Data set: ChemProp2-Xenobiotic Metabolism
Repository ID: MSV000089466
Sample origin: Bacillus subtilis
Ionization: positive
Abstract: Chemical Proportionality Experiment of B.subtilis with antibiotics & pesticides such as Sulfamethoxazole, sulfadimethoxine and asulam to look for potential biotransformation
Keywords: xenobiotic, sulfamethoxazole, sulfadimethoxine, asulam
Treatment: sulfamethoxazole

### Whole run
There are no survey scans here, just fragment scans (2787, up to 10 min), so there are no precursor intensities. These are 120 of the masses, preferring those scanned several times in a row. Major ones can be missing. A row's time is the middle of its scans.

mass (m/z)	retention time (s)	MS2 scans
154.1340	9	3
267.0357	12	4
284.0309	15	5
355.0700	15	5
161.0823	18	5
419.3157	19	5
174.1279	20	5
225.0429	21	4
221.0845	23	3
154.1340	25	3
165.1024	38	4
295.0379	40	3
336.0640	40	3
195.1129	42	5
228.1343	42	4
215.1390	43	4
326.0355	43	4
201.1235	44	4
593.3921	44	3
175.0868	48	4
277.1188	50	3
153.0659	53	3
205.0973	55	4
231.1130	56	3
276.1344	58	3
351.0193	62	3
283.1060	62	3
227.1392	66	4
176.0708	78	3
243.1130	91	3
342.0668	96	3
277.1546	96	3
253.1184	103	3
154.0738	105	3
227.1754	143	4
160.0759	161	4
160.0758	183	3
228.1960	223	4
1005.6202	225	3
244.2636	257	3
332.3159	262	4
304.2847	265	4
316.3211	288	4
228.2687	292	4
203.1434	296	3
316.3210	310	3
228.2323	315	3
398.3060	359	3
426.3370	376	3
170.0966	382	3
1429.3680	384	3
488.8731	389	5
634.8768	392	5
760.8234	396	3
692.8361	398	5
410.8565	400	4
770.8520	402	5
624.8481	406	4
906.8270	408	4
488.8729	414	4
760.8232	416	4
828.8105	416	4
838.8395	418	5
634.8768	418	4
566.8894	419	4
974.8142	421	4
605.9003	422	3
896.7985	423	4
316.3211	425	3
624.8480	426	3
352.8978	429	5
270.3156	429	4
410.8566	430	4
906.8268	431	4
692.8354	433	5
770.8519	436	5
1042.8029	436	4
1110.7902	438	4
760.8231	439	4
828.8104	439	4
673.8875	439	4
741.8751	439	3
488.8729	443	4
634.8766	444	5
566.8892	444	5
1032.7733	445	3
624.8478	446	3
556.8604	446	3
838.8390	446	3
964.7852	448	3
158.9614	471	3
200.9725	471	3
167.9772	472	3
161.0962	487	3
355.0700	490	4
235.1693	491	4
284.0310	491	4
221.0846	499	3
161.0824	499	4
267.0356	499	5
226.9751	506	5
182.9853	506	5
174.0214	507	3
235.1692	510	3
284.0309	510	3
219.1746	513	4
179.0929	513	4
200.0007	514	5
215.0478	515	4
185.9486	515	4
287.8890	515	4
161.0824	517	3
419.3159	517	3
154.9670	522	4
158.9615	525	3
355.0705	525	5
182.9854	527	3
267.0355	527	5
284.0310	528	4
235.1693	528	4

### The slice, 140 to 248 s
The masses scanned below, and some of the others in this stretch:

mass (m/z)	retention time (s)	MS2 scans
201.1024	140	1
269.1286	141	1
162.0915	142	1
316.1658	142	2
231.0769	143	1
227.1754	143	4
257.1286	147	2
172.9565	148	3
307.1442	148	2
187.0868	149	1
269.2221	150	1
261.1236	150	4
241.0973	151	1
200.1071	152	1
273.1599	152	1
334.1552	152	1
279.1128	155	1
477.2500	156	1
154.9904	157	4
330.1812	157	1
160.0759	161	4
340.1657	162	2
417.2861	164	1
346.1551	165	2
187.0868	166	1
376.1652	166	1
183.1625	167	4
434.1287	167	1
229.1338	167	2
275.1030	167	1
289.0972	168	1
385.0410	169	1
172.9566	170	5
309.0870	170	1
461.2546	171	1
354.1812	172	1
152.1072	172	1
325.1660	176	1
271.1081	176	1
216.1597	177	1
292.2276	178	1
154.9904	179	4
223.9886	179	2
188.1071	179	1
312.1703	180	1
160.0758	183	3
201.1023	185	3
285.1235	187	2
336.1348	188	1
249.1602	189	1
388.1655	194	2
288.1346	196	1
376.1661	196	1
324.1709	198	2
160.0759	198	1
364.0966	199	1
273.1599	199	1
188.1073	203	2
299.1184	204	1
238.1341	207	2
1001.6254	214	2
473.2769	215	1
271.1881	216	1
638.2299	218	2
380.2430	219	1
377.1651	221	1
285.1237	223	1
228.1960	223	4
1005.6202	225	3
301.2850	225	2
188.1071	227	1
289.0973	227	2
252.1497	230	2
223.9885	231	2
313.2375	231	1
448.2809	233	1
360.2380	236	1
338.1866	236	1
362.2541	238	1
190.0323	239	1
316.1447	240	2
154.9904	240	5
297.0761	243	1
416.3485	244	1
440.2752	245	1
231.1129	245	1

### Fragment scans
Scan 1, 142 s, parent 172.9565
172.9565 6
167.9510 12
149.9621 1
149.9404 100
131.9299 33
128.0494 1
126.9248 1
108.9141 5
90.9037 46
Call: Reads as inorganic or metal-containing ion. (p = 0.80)

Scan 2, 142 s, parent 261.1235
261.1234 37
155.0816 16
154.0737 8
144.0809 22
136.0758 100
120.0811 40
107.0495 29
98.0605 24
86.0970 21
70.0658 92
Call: [M+H]+ of C14H16N2O3; probably cyclo(tyrosyl-prolyl), O=C1NC(Cc2ccc(O)cc2)C(=O)N2CCCC12 or a near isomer. (p = 0.89). Likely class: Carboxylic acids and derivatives.
Annotated peaks:
- 70.0658 C4H8N+
- 86.0970 C5H12N+
- 98.0605 C5H8NO+
- 107.0495 C7H7O+
- 120.0811 C8H10N+
- 136.0758 C8H10NO+
- 144.0809 C10H10N+
- 155.0816 C7H11N2O2+
- 261.1234 C14H17N2O3+ (precursor)

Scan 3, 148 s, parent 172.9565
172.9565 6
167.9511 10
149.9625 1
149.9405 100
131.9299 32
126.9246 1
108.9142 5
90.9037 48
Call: Reads as inorganic or metal-containing ion. (p = 0.80)

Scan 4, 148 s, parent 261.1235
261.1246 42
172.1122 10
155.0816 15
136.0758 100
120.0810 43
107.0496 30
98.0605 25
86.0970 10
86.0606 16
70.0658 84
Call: [M+H]+ of C14H16N2O3; probably cyclo(tyrosyl-prolyl), O=C1NC(Cc2ccc(O)cc2)C(=O)N2CCCC12 or a near isomer. (p = 0.88). Likely class: Carboxylic acids and derivatives.
Annotated peaks:
- 70.0658 C4H8N+
- 86.0606 C4H8NO+
- 86.0970 C5H12N+
- 98.0605 C5H8NO+
- 107.0496 C7H7O+
- 120.0810 C8H10N+
- 136.0758 C8H10NO+
- 155.0816 C7H11N2O2+
- 172.1122 C12H14N+
- 261.1246 C14H17N2O3+ (precursor)

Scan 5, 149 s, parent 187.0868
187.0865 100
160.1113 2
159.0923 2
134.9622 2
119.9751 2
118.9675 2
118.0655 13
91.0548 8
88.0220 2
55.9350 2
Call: Best ion formula, uncertain: C11H11N2O+. (p = 0.81).
Candidates for C11H10N2O [M+H]+, with the chance of each:
- 4-benzylidene-2-methyl-1H-imidazol-5-one, CC1=NC(=Cc2ccccc2)C(=O)N1 (19%)
- something else (81%)
Annotated peaks:
- 91.0548 C7H7+
- 118.0655 C8H8N+
- 159.0923 C10H11N2+
- 187.0865 C11H11N2O+ (precursor)

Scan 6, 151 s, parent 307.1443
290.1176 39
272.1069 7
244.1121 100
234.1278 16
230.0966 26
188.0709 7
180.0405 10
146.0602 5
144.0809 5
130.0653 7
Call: Likely O=C(O)C1Cc2c([nH]c3ccccc23)C(Cc2ccccc2)N1 (C19H18N2O2, [M+H]+). (p = 0.70).
Candidates for C19H18N2O2 [M+H]+, with the chance of each:
- O=C(O)C1Cc2c([nH]c3ccccc23)C(Cc2ccccc2)N1 (70%)
- something else (30%)
Annotated peaks:
- 130.0653 C9H8N+ indolylmethyl (quinolinium)
- 144.0809 C10H10N+
- 146.0602 C9H8NO+
- 188.0709 C11H10NO2+
- 230.0966 C17H12N+
- 234.1278 C17H16N+
- 244.1121 C18H14N+
- 272.1069 C19H14NO+
- 290.1176 C19H16NO2+

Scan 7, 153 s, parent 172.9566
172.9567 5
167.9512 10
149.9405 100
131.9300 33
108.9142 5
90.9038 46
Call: Reads as inorganic or metal-containing ion. (p = 0.80)

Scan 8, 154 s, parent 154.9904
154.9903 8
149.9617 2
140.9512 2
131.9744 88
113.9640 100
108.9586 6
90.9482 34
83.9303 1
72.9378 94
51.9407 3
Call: Reads as inorganic or metal-containing ion. (p = 0.80)

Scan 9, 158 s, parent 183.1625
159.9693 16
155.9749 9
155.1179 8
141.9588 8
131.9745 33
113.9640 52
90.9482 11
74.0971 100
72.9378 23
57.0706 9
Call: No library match. Formula: undetermined.

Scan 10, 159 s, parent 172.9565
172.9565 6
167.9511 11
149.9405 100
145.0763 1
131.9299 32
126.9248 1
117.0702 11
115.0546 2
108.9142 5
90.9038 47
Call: Reads as inorganic or metal-containing ion. (p = 0.80)

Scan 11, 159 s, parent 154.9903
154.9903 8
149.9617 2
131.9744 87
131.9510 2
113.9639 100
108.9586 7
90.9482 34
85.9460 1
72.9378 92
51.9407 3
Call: Reads as inorganic or metal-containing ion. (p = 0.80)

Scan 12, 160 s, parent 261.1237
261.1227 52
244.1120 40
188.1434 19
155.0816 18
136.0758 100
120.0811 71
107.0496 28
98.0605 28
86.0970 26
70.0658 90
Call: [M+H]+ of C14H16N2O3; probably cyclo(tyrosyl-prolyl), O=C1NC(Cc2ccc(O)cc2)C(=O)N2CCCC12 or a near isomer. (p = 0.88). Likely class: Carboxylic acids and derivatives.
Annotated peaks:
- 70.0658 C4H8N+
- 86.0970 C5H12N+
- 98.0605 C5H8NO+
- 107.0496 C7H7O+
- 120.0811 C8H10N+
- 136.0758 C8H10NO+
- 155.0816 C7H11N2O2+
- 261.1227 C14H17N2O3+ (precursor)

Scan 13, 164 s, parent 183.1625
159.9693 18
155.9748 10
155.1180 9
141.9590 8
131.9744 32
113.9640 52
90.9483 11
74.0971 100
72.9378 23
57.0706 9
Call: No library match. Formula: undetermined.

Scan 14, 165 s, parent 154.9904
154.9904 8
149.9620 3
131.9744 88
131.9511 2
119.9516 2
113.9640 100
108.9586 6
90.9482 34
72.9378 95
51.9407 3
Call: Reads as inorganic or metal-containing ion. (p = 0.80)

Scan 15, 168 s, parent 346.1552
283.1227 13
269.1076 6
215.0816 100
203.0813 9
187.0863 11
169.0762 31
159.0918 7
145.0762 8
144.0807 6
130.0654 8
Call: Tentatively O=C(O)C1Cc2c([nH]c3ccccc23)C(Cc2c[nH]c3ccccc23)N1 (C21H19N3O2, [M+H]+). (p = 0.64). Likely class: Harmala alkaloids.
Candidates for C21H19N3O2 [M+H]+, with the chance of each:
- O=C(O)C1Cc2c([nH]c3ccccc23)C(Cc2c[nH]c3ccccc23)N1 (64%)
- O=C(O)C1Cc2c([nH]c3ccccc23)C(Cc2cc3ccccc3[nH]2)N1 (4%)
- something else (32%)
Annotated peaks:
- 130.0654 C9H8N+
- 144.0807 C10H10N+
- 145.0762 C9H9N2+
- 159.0918 C10H11N2+
- 169.0762 C11H9N2+
- 187.0863 C11H11N2O+
- 203.0813 C11H11N2O2+
- 215.0816 C12H11N2O2+
- 269.1076 C19H13N2+
- 283.1227 C20H15N2+

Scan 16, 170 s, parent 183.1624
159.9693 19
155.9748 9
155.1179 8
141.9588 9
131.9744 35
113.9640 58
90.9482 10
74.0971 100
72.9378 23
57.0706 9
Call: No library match. Formula: undetermined.

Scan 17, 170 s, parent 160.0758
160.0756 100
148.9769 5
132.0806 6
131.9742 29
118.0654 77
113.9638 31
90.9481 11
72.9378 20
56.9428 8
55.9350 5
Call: Likely formula C10H9NO ([M+H]+, ion C10H10NO+).

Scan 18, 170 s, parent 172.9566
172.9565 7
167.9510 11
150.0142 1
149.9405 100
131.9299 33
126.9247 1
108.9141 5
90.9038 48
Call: Reads as inorganic or metal-containing ion. (p = 0.80)

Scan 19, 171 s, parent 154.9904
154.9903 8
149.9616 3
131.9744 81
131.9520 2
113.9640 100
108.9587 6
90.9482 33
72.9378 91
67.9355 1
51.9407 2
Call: Reads as inorganic or metal-containing ion. (p = 0.80)

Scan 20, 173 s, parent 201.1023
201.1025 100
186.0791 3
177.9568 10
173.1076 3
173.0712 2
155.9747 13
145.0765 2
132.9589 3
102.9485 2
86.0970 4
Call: Best ion formula, uncertain: C12H13N2O+. This ion alone may not settle the call.

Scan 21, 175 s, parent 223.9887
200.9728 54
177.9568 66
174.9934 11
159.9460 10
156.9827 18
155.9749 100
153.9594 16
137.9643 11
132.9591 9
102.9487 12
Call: Reads as inorganic or metal-containing ion. (p = 0.80)

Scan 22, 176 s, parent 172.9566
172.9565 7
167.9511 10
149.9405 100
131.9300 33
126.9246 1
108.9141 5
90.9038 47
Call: Reads as inorganic or metal-containing ion. (p = 0.80)

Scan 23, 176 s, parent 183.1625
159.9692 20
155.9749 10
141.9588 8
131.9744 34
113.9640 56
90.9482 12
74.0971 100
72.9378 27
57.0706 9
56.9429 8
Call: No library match. Formula: undetermined.

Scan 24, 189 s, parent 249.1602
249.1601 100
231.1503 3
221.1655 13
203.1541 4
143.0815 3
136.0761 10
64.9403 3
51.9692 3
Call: Composition C14H21N2O2+; not identified further. (p = 0.97).
Annotated peaks:
- 136.0761 C8H10NO+
- 143.0815 C6H11N2O2+
- 203.1541 C13H19N2+
- 221.1655 C13H21N2O+
- 231.1503 C14H19N2O+
- 249.1601 C14H21N2O2+ (precursor)

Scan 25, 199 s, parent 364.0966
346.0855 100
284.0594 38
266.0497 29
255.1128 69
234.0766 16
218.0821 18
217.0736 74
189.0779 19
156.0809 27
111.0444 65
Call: Likely formula C16H17N3O5S ([M+H]+, ion C16H18N3O5S+). (p = 0.94). Likely class: Benzene and substituted derivatives.
Annotated peaks:
- 111.0444 C6H7O2+
- 156.0809 C11H10N+
- 189.0779 C11H11NO2+•
- 217.0736 C12H11NO3+•
- 218.0821 C12H12NO3+
- 234.0766 C12H12NO4+
- 255.1128 C15H15N2O2+
- 284.0594 C12H14NO5S+
- 346.0855 C16H16N3O4S+

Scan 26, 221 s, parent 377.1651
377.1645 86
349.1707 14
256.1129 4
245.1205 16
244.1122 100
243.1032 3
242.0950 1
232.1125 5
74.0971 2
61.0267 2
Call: Formula only (level 4): C26H20N2O, [M+H]+.
Annotated peaks:
- 232.1125 C17H14N+
- 244.1122 C18H14N+
- 245.1205 C18H15N+•
- 349.1707 C25H21N2+
- 377.1645 C26H21N2O+ (precursor)

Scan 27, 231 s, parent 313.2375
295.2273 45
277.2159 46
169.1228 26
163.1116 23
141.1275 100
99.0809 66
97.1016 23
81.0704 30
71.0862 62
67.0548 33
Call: Composition C18H33O4+; not identified further. (p = 1.00).
Annotated peaks:
- 67.0548 C5H7+
- 71.0862 C5H11+
- 81.0704 C6H9+
- 97.1016 C7H13+
- 99.0809 C6H11O+
- 141.1275 C9H17O+
- 163.1116 C11H15O+
- 169.1228 C10H17O2+
- 277.2159 C18H29O2+
- 295.2273 C18H31O3+

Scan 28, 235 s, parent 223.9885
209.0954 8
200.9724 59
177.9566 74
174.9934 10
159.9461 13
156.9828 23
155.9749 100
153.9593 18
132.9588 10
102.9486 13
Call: Reads as inorganic or metal-containing ion. (p = 0.80)

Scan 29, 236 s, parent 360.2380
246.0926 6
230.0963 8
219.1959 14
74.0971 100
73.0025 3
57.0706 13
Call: Best ion formula, uncertain: C18H34NO6+. (p = 0.66).
Annotated peaks:
- 57.0706 C4H9+
- 74.0971 C4H12N+
- 219.1959 C12H27O3+

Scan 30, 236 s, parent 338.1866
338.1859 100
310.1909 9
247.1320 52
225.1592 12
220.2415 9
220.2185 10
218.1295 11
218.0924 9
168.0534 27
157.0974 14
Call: Best ion formula, uncertain: C20H24N3O2+. (p = 0.85).
Annotated peaks:
- 157.0974 C7H13N2O2+
- 218.0924 C11H12N3O2+
- 218.1295 C12H16N3O+
- 247.1320 C13H17N3O2+•
- 338.1859 C20H24N3O2+ (precursor)

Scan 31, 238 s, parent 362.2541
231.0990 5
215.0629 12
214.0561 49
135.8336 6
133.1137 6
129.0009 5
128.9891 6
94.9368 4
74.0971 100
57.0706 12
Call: Best ion formula, uncertain: C18H36NO6+. A better scan would help confirm this. (p = 0.75).
Annotated peaks:
- 57.0706 C4H9+
- 74.0971 C4H12N+

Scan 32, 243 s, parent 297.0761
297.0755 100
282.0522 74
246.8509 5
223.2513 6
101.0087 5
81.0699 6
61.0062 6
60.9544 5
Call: Best ion formula, uncertain: C17H13O5+. (p = 0.74).
Annotated peaks:
- 282.0522 C16H10O5+•
- 297.0755 C17H13O5+ (precursor)

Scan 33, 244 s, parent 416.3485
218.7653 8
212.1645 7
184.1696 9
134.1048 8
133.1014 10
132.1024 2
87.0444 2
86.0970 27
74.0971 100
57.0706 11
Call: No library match. Formula: undetermined. Low-mass fragments fit 133.1014 C10H13+, 86.0970 C5H12N+. Possible markers: 86.0970 (leucine or isoleucine immonium).

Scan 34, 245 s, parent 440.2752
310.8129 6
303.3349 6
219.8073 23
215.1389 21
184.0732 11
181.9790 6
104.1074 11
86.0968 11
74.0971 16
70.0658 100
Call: Likely formula C22H37N3O6 ([M+H]+, ion C22H38N3O6+). A better scan would help confirm this. (p = 0.76).
Annotated peaks:
- 70.0658 C4H8N+
- 74.0971 C4H12N+
- 86.0968 C5H12N+
- 104.1074 C5H14NO+
- 215.1389 C10H19N2O3+

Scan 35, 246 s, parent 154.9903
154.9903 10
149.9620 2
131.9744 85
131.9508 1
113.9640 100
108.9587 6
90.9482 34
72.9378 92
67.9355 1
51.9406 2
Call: Reads as inorganic or metal-containing ion. (p = 0.80)

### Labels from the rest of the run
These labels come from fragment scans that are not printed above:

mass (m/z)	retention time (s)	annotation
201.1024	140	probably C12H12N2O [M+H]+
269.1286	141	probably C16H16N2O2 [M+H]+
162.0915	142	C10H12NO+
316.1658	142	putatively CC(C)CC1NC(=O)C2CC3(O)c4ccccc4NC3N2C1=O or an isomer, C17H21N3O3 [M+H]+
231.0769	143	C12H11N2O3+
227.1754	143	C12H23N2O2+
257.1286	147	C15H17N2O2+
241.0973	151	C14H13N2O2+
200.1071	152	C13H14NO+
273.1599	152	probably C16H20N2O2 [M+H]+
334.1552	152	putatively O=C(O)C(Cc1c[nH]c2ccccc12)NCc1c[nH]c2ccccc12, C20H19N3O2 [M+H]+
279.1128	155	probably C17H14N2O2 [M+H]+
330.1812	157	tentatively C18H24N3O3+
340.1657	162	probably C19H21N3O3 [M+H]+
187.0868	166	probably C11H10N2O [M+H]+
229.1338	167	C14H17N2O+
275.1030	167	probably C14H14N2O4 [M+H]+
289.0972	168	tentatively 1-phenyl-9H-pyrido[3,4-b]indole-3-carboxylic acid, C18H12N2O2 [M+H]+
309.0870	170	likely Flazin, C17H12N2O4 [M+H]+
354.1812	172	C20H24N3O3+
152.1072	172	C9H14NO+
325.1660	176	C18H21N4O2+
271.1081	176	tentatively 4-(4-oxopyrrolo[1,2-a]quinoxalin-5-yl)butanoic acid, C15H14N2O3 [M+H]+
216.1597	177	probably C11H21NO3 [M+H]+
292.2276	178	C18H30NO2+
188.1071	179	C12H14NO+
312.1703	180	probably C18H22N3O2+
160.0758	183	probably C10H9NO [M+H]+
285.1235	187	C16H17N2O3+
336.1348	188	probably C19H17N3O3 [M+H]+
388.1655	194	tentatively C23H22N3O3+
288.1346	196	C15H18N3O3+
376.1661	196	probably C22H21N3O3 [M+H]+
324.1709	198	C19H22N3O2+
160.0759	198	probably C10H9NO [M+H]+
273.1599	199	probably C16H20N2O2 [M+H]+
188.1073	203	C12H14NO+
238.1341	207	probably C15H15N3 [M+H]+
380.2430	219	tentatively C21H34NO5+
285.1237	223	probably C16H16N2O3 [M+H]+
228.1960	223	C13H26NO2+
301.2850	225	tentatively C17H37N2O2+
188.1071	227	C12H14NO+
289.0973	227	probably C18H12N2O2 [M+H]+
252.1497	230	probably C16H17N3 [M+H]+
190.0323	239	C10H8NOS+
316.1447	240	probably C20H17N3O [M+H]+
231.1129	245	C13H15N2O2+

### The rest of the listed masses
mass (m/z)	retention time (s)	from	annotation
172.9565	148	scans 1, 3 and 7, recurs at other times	probably an inorganic or metal-containing ion (perhaps background, or a peak's tail)
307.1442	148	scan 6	likely O=C(O)C1Cc2c([nH]c3ccccc23)C(Cc2ccccc2)N1, C19H18N2O2 [M+H]+
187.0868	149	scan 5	tentatively C11H11N2O+
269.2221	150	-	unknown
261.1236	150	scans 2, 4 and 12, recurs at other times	likely cyclo(tyrosyl-prolyl) or an isomer, C14H16N2O3 [M+H]+ (perhaps background, or a peak's tail)
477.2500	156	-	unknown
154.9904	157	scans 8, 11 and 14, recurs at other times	probably an inorganic or metal-containing ion (perhaps background, or a peak's tail)
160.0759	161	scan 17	probably C10H9NO [M+H]+
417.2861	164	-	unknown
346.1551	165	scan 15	tentatively O=C(O)C1Cc2c([nH]c3ccccc23)C(Cc2c[nH]c3ccccc23)N1, C21H19N3O2 [M+H]+
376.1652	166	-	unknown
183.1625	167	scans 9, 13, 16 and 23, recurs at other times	unknown (perhaps background, or a peak's tail)
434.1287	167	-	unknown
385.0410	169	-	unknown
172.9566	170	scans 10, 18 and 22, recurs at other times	probably an inorganic or metal-containing ion (perhaps background, or a peak's tail)
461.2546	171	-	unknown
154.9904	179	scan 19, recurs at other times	probably an inorganic or metal-containing ion (perhaps background, or a peak's tail)
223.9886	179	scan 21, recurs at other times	probably an inorganic or metal-containing ion (perhaps background, or a peak's tail)
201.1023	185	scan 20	tentatively C12H13N2O+
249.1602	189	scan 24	C14H21N2O2+
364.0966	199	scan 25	probably C16H17N3O5S [M+H]+
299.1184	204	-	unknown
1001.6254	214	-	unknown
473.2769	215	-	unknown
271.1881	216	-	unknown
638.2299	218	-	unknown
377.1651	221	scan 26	probably C26H20N2O [M+H]+
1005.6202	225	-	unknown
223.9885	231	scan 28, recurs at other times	probably an inorganic or metal-containing ion (perhaps background, or a peak's tail)
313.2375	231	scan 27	C18H33O4+
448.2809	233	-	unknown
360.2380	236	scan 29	tentatively C18H34NO6+
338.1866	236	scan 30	tentatively C20H24N3O2+
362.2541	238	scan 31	tentatively C18H36NO6+
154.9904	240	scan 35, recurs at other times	probably an inorganic or metal-containing ion (perhaps background, or a peak's tail)
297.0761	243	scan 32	tentatively C17H13O5+
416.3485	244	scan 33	unknown
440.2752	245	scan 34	probably C22H37N3O6 [M+H]+